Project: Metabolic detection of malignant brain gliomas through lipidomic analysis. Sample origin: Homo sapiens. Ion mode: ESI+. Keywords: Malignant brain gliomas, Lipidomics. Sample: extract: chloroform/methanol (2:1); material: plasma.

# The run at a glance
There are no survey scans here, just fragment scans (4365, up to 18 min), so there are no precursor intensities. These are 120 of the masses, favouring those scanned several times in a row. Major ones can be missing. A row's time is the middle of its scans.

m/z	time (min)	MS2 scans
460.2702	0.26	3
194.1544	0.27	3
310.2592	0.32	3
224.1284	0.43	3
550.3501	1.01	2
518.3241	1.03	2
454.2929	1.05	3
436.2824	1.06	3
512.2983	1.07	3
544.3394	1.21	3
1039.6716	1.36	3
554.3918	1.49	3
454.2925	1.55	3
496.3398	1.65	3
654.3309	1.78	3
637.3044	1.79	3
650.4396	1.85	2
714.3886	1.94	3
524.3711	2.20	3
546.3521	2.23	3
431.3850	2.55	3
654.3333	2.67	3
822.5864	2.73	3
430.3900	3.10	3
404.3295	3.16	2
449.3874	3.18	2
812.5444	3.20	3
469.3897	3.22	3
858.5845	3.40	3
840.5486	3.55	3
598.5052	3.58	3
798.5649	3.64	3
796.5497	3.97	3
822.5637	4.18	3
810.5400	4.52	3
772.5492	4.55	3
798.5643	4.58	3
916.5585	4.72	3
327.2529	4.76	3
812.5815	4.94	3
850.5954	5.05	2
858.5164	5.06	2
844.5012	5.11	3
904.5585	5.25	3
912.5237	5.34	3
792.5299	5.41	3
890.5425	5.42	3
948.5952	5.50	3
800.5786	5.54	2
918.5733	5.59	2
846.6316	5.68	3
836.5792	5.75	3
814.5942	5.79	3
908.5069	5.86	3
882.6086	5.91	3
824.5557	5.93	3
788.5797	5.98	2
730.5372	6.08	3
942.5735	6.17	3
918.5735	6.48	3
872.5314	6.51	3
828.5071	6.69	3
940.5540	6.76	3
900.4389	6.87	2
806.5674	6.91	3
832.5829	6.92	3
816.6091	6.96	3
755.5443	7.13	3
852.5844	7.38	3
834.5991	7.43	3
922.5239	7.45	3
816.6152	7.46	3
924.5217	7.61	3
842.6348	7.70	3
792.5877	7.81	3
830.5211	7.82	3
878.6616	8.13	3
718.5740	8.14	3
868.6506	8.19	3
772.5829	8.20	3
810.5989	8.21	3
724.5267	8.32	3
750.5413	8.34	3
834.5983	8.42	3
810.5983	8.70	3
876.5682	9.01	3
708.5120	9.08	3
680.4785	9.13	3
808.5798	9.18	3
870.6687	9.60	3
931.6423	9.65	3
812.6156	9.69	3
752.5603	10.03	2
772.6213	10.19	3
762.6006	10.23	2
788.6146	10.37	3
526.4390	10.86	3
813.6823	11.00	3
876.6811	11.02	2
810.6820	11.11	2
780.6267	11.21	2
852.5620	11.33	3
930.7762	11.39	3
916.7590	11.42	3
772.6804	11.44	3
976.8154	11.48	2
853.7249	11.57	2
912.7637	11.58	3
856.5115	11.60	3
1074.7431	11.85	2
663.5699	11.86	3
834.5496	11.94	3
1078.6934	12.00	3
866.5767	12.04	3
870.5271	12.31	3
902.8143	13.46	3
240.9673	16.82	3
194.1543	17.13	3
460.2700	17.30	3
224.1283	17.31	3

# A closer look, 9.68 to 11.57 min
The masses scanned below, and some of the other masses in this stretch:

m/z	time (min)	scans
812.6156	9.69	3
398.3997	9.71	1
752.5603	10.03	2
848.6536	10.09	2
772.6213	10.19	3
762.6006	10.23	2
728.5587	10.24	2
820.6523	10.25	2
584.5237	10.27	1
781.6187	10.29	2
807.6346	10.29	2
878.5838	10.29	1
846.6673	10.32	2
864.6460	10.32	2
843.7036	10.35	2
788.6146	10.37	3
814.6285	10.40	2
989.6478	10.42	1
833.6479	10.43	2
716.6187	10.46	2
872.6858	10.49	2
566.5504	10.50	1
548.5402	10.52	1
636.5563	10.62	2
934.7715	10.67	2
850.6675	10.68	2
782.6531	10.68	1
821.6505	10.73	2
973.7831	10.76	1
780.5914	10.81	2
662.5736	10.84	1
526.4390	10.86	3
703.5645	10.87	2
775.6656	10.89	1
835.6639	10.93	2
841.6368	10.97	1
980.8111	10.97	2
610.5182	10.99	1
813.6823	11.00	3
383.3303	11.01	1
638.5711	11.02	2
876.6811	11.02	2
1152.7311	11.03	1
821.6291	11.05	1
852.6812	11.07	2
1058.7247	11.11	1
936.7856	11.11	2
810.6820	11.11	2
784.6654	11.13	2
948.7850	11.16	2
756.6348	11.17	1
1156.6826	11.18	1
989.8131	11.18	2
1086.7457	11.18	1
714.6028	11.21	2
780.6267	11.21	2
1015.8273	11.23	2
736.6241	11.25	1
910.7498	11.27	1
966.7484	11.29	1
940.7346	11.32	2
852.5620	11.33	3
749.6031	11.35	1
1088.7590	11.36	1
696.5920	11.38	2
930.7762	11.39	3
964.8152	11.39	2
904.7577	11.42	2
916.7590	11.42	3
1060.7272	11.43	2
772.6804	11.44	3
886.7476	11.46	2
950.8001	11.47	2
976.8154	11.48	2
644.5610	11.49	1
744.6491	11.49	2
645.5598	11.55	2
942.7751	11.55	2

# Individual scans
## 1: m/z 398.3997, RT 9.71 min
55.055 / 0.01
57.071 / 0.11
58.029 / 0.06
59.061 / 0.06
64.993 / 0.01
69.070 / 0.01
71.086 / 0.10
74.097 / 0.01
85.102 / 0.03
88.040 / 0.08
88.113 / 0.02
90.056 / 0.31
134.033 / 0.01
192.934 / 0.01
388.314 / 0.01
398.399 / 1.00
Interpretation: C25H52NO2+; most likely C25H51NO2 as [M+H]+. No structure assigned.
Assigned peaks: 55.055: C4H7+ | 57.071: C4H9+ | 58.029: C2H4NO+ | 71.086: C5H11+ | 85.102: C6H13+ | 88.040: C3H6NO2+ | 88.113: C5H14N+ | 90.056: C3H8NO2+ | 398.399: C25H52NO2+ precursor

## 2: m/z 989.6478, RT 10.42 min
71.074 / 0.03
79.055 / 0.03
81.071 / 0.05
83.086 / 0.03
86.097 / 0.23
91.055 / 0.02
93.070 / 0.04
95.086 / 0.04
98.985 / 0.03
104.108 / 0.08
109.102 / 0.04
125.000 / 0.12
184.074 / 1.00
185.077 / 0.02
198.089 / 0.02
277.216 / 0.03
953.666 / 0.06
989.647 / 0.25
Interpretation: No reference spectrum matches. No confident formula. Small ions: 104.108 C5H14NO+, 86.097 C5H12N+, 81.071 C6H9+.

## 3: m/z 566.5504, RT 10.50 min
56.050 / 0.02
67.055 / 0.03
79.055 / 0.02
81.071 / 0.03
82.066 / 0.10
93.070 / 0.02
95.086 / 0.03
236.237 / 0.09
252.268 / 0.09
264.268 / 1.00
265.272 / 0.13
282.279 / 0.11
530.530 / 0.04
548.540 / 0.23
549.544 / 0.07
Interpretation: The fragments point to ceramide: Cer 18:1;O2/18:0, C36H71NO3, [M+H]+.
Assigned peaks: 82.066: C5H8N+ | 236.237: C16H30N+ | 252.268: C17H34N+ | 264.268: C18H34N+ | 282.279: C18H36NO+ | 530.530: C36H68NO+ (2 H2O lost) | 548.540: C36H70NO2+ (H2O lost)

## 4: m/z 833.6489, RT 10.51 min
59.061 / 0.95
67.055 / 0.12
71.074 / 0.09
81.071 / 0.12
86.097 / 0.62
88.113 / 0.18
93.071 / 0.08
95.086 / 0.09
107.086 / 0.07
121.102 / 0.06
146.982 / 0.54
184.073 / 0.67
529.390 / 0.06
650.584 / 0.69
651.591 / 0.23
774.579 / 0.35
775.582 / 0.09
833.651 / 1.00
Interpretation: C47H91N2NaO6P+; most likely C47H91N2O6P as [M+Na]+. No structure assigned. Class: Sphingolipids.
Assigned peaks: 59.061: C2H7N2+ | 67.055: C5H7+ | 81.071: C6H9+ | 86.097: C5H12N+ | 88.113: C5H14N+ | 93.071: C7H9+ | 95.086: C7H11+ | 107.086: C8H11+ | 121.102: C9H13+ | 774.579: C44H82NNaO6P+ (C3H9N lost) | 833.651: C47H91N2NaO6P+ precursor

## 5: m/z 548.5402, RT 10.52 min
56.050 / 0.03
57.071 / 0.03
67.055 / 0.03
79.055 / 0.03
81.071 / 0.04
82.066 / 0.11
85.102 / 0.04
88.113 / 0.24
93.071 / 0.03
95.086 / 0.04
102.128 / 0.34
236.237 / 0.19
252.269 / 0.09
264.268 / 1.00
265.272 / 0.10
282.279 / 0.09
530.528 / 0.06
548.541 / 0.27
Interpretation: Elutes with scan 3, and the two masses fit one molecule, C36H71NO3, as [M+H]+ there and [M+H-H2O]+ here. So this ion is probably C36H70NO2+.
Assigned peaks: 81.071: C6H9+ | 82.066: C5H8N+ | 85.102: C6H13+ | 88.113: C5H14N+ | 102.128: C6H16N+ | 236.237: C16H30N+ | 252.269: C17H34N+ | 264.268: C18H34N+ | 282.279: C18H36NO+ | 530.528: C36H68NO+ (H2O lost) | 548.541: C36H70NO2+ precursor

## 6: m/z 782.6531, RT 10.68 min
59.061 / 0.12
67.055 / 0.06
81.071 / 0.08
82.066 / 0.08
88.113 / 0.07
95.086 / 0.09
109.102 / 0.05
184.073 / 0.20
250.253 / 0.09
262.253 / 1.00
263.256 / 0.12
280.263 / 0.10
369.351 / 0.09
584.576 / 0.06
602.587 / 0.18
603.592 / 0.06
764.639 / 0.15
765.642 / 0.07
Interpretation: C46H88NO8+; most likely C46H87NO8 as [M+H]+. No structure assigned. Class: Sphingolipids.
Assigned peaks: 67.055: C5H7+ | 81.071: C6H9+ | 82.066: C5H8N+ | 88.113: C5H14N+ | 95.086: C7H11+ | 109.102: C8H13+ | 250.253: C17H32N+ | 262.253: C18H32N+ | 280.263: C18H34NO+ | 369.351: C27H45+ | 584.576: C40H74NO+ | 602.587: C40H76NO2+ | 764.639: C46H86NO7+ (H2O lost)

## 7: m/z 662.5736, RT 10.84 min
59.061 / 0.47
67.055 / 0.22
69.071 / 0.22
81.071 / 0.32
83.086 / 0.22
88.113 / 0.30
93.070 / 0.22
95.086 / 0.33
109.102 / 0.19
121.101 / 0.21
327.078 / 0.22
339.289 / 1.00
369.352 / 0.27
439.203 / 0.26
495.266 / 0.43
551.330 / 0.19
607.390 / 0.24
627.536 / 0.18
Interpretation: The ion is C41H76NO5+. Class: Glycerolipids.
Assigned peaks: 67.055: C5H7+ | 69.071: C5H9+ | 81.071: C6H9+ | 83.086: C6H11+ | 93.070: C7H9+ | 95.086: C7H11+ | 109.102: C8H13+ | 121.101: C9H13+ | 339.289: C21H39O3+ | 369.352: C27H45+ | 627.536: C41H71O4+ (H2O + NH3 lost)

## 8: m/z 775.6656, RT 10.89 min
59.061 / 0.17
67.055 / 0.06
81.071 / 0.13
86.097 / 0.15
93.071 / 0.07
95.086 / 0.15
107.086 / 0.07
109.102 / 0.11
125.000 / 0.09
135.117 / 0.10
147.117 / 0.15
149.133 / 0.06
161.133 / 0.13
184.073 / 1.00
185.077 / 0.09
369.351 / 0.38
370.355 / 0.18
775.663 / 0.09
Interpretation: Lipid: SM 39:0;O2 (C44H91N2O6P, [M+H]+).
Assigned peaks: 59.061: C2H7N2+ | 67.055: C5H7+ | 81.071: C6H9+ | 86.097: C5H12N+ | 93.071: C7H9+ | 95.086: C7H11+ | 107.086: C8H11+ | 109.102: C8H13+ | 125.000: C2H6O4P+ | 135.117: C10H15+ | 147.117: C11H15+ | 149.133: C11H17+ | 161.133: C12H17+ | 775.663: C44H92N2O6P+ precursor

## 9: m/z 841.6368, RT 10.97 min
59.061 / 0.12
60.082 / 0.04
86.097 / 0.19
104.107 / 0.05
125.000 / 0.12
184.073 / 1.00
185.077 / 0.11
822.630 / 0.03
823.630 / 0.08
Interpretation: Tentative composition C45H91N2NaO8P+. Another ion of the same compound would help confirm this.
Assigned peaks: 59.061: C2H7N2+ | 60.082: C3H10N+ | 86.097: C5H12N+ | 104.107: C5H14NO+ | 823.630: C45H89N2NaO7P+ (H2O lost)

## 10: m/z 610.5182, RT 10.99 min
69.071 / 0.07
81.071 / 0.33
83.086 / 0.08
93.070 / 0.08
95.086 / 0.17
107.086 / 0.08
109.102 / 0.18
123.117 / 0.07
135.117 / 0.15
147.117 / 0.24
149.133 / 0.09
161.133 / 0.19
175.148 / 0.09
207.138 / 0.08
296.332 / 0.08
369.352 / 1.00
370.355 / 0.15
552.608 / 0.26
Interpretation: C40H68NO3+; most likely C40H64O3 as [M+NH4]+. No structure assigned.
Possible structures for C40H64O3 [M+NH4]+ (probability): CCCCCc1cc(C)c(CCC(=O)OC2CCC3(C)C(=CCC4C3CCC3(C)C(C(C)CCCC(C)C)CCC43)C2)o1, p=8% | CCCc1cc(C)c(CCCCC(=O)OC2CCC3(C)C(=CCC4C3CCC3(C)C(C(C)CCCC(C)C)CCC43)C2)o1 (in silico), p=3% | something else, p=89%
Assigned peaks: 69.071: C5H9+ | 81.071: C6H9+ | 83.086: C6H11+ | 93.070: C7H9+ | 95.086: C7H11+ | 107.086: C8H11+ | 109.102: C8H13+ | 123.117: C9H15+ | 135.117: C10H15+ | 147.117: C11H15+ | 149.133: C11H17+ | 161.133: C12H17+ | 175.148: C13H19+ | 207.138: C13H19O2+ | 296.332: C20H42N+ | 369.352: C27H45+

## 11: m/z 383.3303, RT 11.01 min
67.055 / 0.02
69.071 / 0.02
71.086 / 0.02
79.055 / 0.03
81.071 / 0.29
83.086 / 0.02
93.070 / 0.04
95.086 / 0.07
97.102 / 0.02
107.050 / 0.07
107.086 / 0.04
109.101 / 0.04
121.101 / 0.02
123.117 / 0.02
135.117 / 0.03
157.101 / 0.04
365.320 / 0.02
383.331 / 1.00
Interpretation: Tentatively 3,5-cholestadien-7-one, CC(C)CCCC(C)C1CCC2C3C(=O)C=C4C=CCCC4(C)C3CCC12C or a related isomer (C27H42O, [M+H]+). Class: Steroids and steroid derivatives.
Possible structures for C27H42O [M+H]+ (probability): 3,5-cholestadien-7-one, CC(C)CCCC(C)C1CCC2C3C(=O)C=C4C=CCCC4(C)C3CCC12C, p=23% | CC(C)CCCC(C)C1CCC2C3=CC=C4CC(=O)CCC4(C)C3CCC21C, p=20% | CC(C)CCCC(C)C1CCC2C3=CC(=O)C4CC=CCC4(C)C3CCC21C, p=6% | something else, p=51%
Assigned peaks: 67.055: C5H7+ | 69.071: C5H9+ | 71.086: C5H11+ | 79.055: C6H7+ | 81.071: C6H9+ | 83.086: C6H11+ | 93.070: C7H9+ | 95.086: C7H11+ | 97.102: C7H13+ | 107.050: C7H7O+ | 107.086: C8H11+ | 109.101: C8H13+ | 121.101: C9H13+ | 123.117: C9H15+ | 135.117: C10H15+ | 157.101: C12H13+ | 365.320: C27H41+ (H2O lost) | 383.331: C27H43O+ precursor

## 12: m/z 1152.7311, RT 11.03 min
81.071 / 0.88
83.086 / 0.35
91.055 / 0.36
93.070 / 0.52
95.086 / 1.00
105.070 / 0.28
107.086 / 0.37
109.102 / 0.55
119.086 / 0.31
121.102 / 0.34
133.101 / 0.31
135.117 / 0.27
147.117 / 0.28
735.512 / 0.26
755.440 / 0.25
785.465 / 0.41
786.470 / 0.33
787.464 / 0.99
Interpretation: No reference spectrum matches. No confident formula. Small ions: 147.117 C11H15+, 135.117 C10H15+, 133.101 C10H13+, 121.102 C9H13+, 119.086 C9H11+, 109.102 C8H13+, 107.086 C8H11+, 105.070 C8H9+, 95.086 C7H11+, 93.070 C7H9+, 91.055 C7H7+, 83.086 C6H11+, 81.071 C6H9+. Often a marker: 91.055 (benzyl or tropylium); isomers are possible.

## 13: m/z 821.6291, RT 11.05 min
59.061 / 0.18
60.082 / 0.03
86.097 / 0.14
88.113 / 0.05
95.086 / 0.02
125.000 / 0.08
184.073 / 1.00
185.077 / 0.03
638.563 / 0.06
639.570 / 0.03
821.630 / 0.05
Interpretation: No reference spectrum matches. No confident formula. Small ions: 88.113 C5H14N+, 86.097 C5H12N+, 59.061 C2H7N2+.

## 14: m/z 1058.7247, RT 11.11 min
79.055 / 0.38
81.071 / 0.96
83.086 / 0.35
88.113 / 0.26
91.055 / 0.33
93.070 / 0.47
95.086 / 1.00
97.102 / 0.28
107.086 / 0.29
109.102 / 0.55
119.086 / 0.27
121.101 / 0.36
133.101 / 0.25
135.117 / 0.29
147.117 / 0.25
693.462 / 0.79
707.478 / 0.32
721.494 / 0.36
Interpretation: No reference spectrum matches. No confident formula. Small ions: 135.117 C10H15+, 133.101 C10H13+, 121.101 C9H13+, 119.086 C9H11+, 109.102 C8H13+, 107.086 C8H11+, 97.102 C7H13+, 95.086 C7H11+, 93.070 C7H9+, 91.055 C7H7+, 88.113 C5H14N+, 83.086 C6H11+, 81.071 C6H9+, 79.055 C6H7+. Often a marker: 91.055 (benzyl or tropylium); isomers are possible.

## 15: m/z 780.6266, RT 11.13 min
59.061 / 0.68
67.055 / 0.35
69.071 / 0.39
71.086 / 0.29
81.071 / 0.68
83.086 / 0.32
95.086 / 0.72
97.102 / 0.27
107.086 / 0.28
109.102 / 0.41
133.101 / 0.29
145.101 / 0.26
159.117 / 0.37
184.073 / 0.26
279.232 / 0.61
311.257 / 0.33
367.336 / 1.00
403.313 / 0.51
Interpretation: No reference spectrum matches. No confident formula. Small ions: 145.101 C11H13+, 133.101 C10H13+, 109.102 C8H13+, 107.086 C8H11+, 97.102 C7H13+, 95.086 C7H11+, 83.086 C6H11+, 81.071 C6H9+, 71.086 C5H11+, 69.071 C5H9+, 67.055 C5H7+, 59.061 C2H7N2+.

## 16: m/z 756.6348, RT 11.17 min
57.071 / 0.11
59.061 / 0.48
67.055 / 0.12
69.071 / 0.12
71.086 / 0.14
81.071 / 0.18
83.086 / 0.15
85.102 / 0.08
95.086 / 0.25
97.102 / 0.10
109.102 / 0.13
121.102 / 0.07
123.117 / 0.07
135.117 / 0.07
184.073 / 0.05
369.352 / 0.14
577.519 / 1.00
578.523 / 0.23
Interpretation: C44H86NO8+; most likely C44H82O8 as [M+NH4]+. No structure assigned.
Assigned peaks: 57.071: C4H9+ | 67.055: C5H7+ | 69.071: C5H9+ | 71.086: C5H11+ | 81.071: C6H9+ | 83.086: C6H11+ | 85.102: C6H13+ | 95.086: C7H11+ | 97.102: C7H13+ | 109.102: C8H13+ | 121.102: C9H13+ | 123.117: C9H15+ | 135.117: C10H15+ | 369.352: C27H45+ | 577.519: C37H69O4+

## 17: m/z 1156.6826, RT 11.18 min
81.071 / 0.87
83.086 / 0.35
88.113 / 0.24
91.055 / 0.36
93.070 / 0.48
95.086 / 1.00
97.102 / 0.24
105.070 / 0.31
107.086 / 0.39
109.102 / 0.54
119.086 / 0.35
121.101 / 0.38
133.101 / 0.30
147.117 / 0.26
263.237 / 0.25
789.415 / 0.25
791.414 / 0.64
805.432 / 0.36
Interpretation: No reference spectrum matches. No confident formula. Small ions: 147.117 C11H15+, 133.101 C10H13+, 121.101 C9H13+, 119.086 C9H11+, 109.102 C8H13+, 107.086 C8H11+, 105.070 C8H9+, 97.102 C7H13+, 95.086 C7H11+, 93.070 C7H9+, 91.055 C7H7+, 88.113 C5H14N+, 83.086 C6H11+, 81.071 C6H9+. Often a marker: 91.055 (benzyl or tropylium); isomers are possible.

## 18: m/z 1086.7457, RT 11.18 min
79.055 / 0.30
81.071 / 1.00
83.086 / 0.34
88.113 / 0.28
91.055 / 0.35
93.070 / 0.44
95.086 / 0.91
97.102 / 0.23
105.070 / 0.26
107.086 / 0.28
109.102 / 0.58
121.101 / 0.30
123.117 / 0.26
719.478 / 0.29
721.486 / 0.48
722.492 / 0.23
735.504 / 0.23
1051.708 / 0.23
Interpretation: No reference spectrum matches. No confident formula. Mass differences fit H2O + NH3 to 1051.708. Small ions: 123.117 C9H15+, 121.101 C9H13+, 109.102 C8H13+, 107.086 C8H11+, 105.070 C8H9+, 97.102 C7H13+, 95.086 C7H11+, 93.070 C7H9+, 91.055 C7H7+, 88.113 C5H14N+, 83.086 C6H11+, 81.071 C6H9+, 79.055 C6H7+. Often a marker: 91.055 (benzyl or tropylium); isomers are possible.

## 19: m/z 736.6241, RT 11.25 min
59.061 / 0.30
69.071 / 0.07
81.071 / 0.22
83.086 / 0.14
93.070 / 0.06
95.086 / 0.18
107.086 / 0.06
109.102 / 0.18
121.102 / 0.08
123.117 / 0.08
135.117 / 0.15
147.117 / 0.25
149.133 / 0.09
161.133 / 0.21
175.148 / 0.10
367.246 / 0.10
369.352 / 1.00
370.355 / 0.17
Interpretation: C48H82NO4+; most likely C48H78O4 as [M+NH4]+. No structure assigned.
Assigned peaks: 69.071: C5H9+ | 81.071: C6H9+ | 83.086: C6H11+ | 93.070: C7H9+ | 95.086: C7H11+ | 107.086: C8H11+ | 109.102: C8H13+ | 121.102: C9H13+ | 123.117: C9H15+ | 135.117: C10H15+ | 147.117: C11H15+ | 149.133: C11H17+ | 161.133: C12H17+ | 175.148: C13H19+ | 367.246: C28H31+ | 369.352: C27H45+

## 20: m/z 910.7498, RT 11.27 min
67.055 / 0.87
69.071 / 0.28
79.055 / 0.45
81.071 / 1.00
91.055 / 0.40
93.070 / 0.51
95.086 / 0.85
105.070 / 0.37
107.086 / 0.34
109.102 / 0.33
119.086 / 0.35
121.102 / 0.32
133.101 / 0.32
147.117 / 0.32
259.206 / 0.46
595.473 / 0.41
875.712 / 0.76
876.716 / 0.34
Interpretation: The ion is C57H100NO7+.
Assigned peaks: 67.055: C5H7+ | 69.071: C5H9+ | 79.055: C6H7+ | 81.071: C6H9+ | 91.055: C7H7+ | 93.070: C7H9+ | 95.086: C7H11+ | 105.070: C8H9+ | 107.086: C8H11+ | 109.102: C8H13+ | 119.086: C9H11+ | 121.102: C9H13+ | 133.101: C10H13+ | 147.117: C11H15+ | 259.206: C18H27O+ | 595.473: C39H63O4+ | 875.712: C57H95O6+ (H2O + NH3 lost)

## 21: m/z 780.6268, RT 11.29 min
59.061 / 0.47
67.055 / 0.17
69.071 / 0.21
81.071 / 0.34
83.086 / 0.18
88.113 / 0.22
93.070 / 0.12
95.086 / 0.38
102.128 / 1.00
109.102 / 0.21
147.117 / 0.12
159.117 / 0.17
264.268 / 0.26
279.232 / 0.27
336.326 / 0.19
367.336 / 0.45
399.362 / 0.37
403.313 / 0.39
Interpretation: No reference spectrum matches. No confident formula. Small ions: 159.117 C12H15+, 109.102 C8H13+, 102.128 C6H16N+, 95.086 C7H11+, 93.070 C7H9+, 88.113 C5H14N+, 83.086 C6H11+, 81.071 C6H9+, 69.071 C5H9+, 67.055 C5H7+, 59.061 C2H7N2+.

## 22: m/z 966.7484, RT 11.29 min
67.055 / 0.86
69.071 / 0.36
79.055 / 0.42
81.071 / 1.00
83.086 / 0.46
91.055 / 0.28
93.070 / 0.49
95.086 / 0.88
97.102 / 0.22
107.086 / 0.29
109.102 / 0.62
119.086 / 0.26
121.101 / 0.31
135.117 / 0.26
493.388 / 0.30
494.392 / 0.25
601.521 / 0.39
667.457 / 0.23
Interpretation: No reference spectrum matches. No confident formula. Small ions: 135.117 C10H15+, 121.101 C9H13+, 119.086 C9H11+, 109.102 C8H13+, 107.086 C8H11+, 97.102 C7H13+, 95.086 C7H11+, 93.070 C7H9+, 91.055 C7H7+, 83.086 C6H11+, 81.071 C6H9+, 79.055 C6H7+, 69.071 C5H9+, 67.055 C5H7+. Often a marker: 91.055 (benzyl or tropylium); isomers are possible.

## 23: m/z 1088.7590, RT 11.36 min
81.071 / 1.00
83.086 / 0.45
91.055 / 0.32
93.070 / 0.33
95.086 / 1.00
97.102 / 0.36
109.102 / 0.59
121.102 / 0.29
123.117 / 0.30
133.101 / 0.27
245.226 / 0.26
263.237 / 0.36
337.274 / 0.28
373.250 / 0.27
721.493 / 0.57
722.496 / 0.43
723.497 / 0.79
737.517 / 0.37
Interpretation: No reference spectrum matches. No confident formula. Small ions: 133.101 C10H13+, 123.117 C9H15+, 121.102 C9H13+, 109.102 C8H13+, 97.102 C7H13+, 95.086 C7H11+, 93.070 C7H9+, 91.055 C7H7+, 83.086 C6H11+, 81.071 C6H9+. Often a marker: 91.055 (benzyl or tropylium); isomers are possible.

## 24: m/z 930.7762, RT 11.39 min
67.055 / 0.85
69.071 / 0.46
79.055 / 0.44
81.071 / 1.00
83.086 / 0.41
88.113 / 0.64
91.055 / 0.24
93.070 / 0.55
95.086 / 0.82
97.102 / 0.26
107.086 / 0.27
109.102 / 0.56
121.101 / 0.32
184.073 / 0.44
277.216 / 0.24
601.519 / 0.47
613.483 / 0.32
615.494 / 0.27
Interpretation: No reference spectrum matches. No confident formula. Small ions: 121.101 C9H13+, 109.102 C8H13+, 107.086 C8H11+, 97.102 C7H13+, 95.086 C7H11+, 93.070 C7H9+, 91.055 C7H7+, 88.113 C5H14N+, 83.086 C6H11+, 81.071 C6H9+, 79.055 C6H7+, 69.071 C5H9+, 67.055 C5H7+. Often a marker: 91.055 (benzyl or tropylium); isomers are possible.

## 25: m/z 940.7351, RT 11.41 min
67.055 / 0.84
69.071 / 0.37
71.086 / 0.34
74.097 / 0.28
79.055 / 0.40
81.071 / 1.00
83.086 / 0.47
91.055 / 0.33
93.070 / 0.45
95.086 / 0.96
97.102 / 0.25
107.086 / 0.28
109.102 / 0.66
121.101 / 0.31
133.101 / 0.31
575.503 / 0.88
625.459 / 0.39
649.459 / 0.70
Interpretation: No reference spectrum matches. No confident formula. Small ions: 133.101 C10H13+, 121.101 C9H13+, 109.102 C8H13+, 107.086 C8H11+, 97.102 C7H13+, 95.086 C7H11+, 93.070 C7H9+, 91.055 C7H7+, 83.086 C6H11+, 81.071 C6H9+, 79.055 C6H7+, 74.097 C4H12N+, 71.086 C5H11+, 69.071 C5H9+, 67.055 C5H7+. Often a marker: 91.055 (benzyl or tropylium); isomers are possible.

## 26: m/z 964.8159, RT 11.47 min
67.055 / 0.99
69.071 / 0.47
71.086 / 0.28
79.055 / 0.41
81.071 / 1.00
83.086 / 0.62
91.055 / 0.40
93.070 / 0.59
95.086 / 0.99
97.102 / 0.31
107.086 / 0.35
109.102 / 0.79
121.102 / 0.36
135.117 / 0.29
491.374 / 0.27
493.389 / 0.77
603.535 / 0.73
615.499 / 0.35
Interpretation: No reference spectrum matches. No confident formula. Small ions: 135.117 C10H15+, 121.102 C9H13+, 109.102 C8H13+, 107.086 C8H11+, 97.102 C7H13+, 95.086 C7H11+, 93.070 C7H9+, 91.055 C7H7+, 83.086 C6H11+, 81.071 C6H9+, 79.055 C6H7+, 71.086 C5H11+, 69.071 C5H9+, 67.055 C5H7+. Often a marker: 91.055 (benzyl or tropylium); isomers are possible.

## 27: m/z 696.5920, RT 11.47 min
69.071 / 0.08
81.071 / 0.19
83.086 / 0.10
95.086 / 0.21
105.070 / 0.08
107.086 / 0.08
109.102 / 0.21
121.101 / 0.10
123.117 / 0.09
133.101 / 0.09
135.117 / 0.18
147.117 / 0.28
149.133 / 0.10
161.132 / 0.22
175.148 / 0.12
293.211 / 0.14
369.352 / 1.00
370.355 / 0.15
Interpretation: C45H78NO4+; most likely C45H74O4 as [M+NH4]+. No structure assigned. Class: Steroids and steroid derivatives.
Assigned peaks: 69.071: C5H9+ | 81.071: C6H9+ | 83.086: C6H11+ | 95.086: C7H11+ | 105.070: C8H9+ | 107.086: C8H11+ | 109.102: C8H13+ | 121.101: C9H13+ | 123.117: C9H15+ | 133.101: C10H13+ | 135.117: C10H15+ | 147.117: C11H15+ | 149.133: C11H17+ | 161.132: C12H17+ | 175.148: C13H19+ | 293.211: C18H29O3+ | 369.352: C27H45+

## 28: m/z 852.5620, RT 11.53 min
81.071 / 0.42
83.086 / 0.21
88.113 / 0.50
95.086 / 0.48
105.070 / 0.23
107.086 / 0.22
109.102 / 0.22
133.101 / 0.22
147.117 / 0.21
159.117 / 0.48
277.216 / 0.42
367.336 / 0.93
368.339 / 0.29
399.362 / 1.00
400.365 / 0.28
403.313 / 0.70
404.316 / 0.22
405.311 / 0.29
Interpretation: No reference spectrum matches. No confident formula. Small ions: 147.117 C11H15+, 133.101 C10H13+, 109.102 C8H13+, 107.086 C8H11+, 105.070 C8H9+, 95.086 C7H11+, 88.113 C5H14N+, 83.086 C6H11+, 81.071 C6H9+.

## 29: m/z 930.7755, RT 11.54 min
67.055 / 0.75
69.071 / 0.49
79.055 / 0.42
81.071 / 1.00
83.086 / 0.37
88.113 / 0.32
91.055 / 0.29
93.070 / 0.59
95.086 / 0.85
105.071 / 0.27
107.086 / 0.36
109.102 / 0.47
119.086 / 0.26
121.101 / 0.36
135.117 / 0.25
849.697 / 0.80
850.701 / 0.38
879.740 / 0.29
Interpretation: Tentative composition C57H104NO8+.
Assigned peaks: 67.055: C5H7+ | 69.071: C5H9+ | 79.055: C6H7+ | 81.071: C6H9+ | 83.086: C6H11+ | 91.055: C7H7+ | 93.070: C7H9+ | 95.086: C7H11+ | 105.071: C8H9+ | 107.086: C8H11+ | 109.102: C8H13+ | 119.086: C9H11+ | 121.101: C9H13+ | 135.117: C10H15+ | 849.697: C55H93O6+ | 879.740: C56H97NO6+•

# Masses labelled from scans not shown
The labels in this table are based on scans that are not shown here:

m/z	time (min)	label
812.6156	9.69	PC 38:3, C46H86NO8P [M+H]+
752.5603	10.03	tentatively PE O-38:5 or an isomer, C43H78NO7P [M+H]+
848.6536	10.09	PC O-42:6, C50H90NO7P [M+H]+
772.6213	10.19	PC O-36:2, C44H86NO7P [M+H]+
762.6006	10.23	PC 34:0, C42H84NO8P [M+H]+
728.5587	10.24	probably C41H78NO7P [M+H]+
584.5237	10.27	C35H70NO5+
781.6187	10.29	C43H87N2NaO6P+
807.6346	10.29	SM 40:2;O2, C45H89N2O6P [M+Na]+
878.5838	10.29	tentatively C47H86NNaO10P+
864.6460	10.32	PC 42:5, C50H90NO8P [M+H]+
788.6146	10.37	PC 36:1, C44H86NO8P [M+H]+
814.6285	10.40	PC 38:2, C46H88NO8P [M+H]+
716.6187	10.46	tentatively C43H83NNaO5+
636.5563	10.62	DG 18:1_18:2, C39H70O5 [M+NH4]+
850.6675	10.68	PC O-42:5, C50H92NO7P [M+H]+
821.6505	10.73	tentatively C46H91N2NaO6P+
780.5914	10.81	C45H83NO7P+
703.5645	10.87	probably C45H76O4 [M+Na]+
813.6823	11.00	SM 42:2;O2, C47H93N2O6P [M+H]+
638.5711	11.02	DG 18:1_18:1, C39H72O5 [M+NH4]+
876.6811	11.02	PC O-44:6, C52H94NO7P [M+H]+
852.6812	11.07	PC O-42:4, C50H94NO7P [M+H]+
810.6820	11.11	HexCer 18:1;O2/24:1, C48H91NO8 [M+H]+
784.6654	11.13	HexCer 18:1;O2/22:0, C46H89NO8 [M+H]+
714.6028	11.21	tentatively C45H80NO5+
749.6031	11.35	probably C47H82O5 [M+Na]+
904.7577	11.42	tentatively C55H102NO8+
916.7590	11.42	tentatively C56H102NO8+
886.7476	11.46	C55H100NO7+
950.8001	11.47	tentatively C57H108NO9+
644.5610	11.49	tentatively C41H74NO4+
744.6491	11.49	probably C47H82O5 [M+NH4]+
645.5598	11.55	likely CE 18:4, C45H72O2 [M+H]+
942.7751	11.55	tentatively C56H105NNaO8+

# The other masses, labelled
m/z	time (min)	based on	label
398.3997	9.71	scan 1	probably C25H51NO2 [M+H]+
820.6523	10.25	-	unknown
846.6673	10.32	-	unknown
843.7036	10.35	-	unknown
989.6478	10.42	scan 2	unknown
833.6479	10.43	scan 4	probably C47H91N2O6P [M+Na]+
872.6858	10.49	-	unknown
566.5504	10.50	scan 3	Cer 18:1;O2/18:0, C36H71NO3 [M+H]+
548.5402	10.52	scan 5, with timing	probably [M+H-H2O]+ of the molecule that gives 566.5504 (Cer 18:1;O2/18:0)
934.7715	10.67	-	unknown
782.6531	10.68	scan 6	probably C46H87NO8 [M+H]+
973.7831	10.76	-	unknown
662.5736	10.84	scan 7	C41H76NO5+
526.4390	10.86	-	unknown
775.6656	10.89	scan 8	SM 39:0;O2, C44H91N2O6P [M+H]+
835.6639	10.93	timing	probably [M+Na]+ of the molecule that gives 813.6823 (SM 42:2;O2)
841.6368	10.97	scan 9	tentatively C45H91N2NaO8P+
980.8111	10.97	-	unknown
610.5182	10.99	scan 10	probably C40H64O3 [M+NH4]+
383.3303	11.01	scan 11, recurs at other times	tentatively 3,5-cholestadien-7-one or an isomer, C27H42O [M+H]+ (perhaps background, or a peak's tail)
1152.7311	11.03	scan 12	unknown
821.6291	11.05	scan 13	unknown
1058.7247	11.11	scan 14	unknown
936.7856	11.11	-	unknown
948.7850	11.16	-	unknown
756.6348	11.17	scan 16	probably C44H82O8 [M+NH4]+
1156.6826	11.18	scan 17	unknown
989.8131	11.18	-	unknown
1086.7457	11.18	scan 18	unknown
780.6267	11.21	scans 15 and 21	unknown
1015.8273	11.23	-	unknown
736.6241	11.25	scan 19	probably C48H78O4 [M+NH4]+
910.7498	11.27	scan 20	C57H100NO7+
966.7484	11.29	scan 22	unknown
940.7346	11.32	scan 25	unknown
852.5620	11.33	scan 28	unknown
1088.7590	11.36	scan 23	unknown
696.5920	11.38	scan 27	probably C45H74O4 [M+NH4]+
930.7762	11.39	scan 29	tentatively C57H104NO8+
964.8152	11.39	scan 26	unknown
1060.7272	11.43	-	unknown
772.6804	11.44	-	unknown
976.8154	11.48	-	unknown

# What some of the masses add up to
- At 10.50 min, 2 masses probably come from one molecule, Cer 18:1;O2/18:0 (C36H71NO3): 566.5504 [M+H]+ and 548.5402 [M+H-H2O]+.
- At 11.00 min, 2 masses probably come from one molecule, SM 42:2;O2 (C47H93N2O6P): 813.6823 [M+H]+ and 835.6639 [M+Na]+.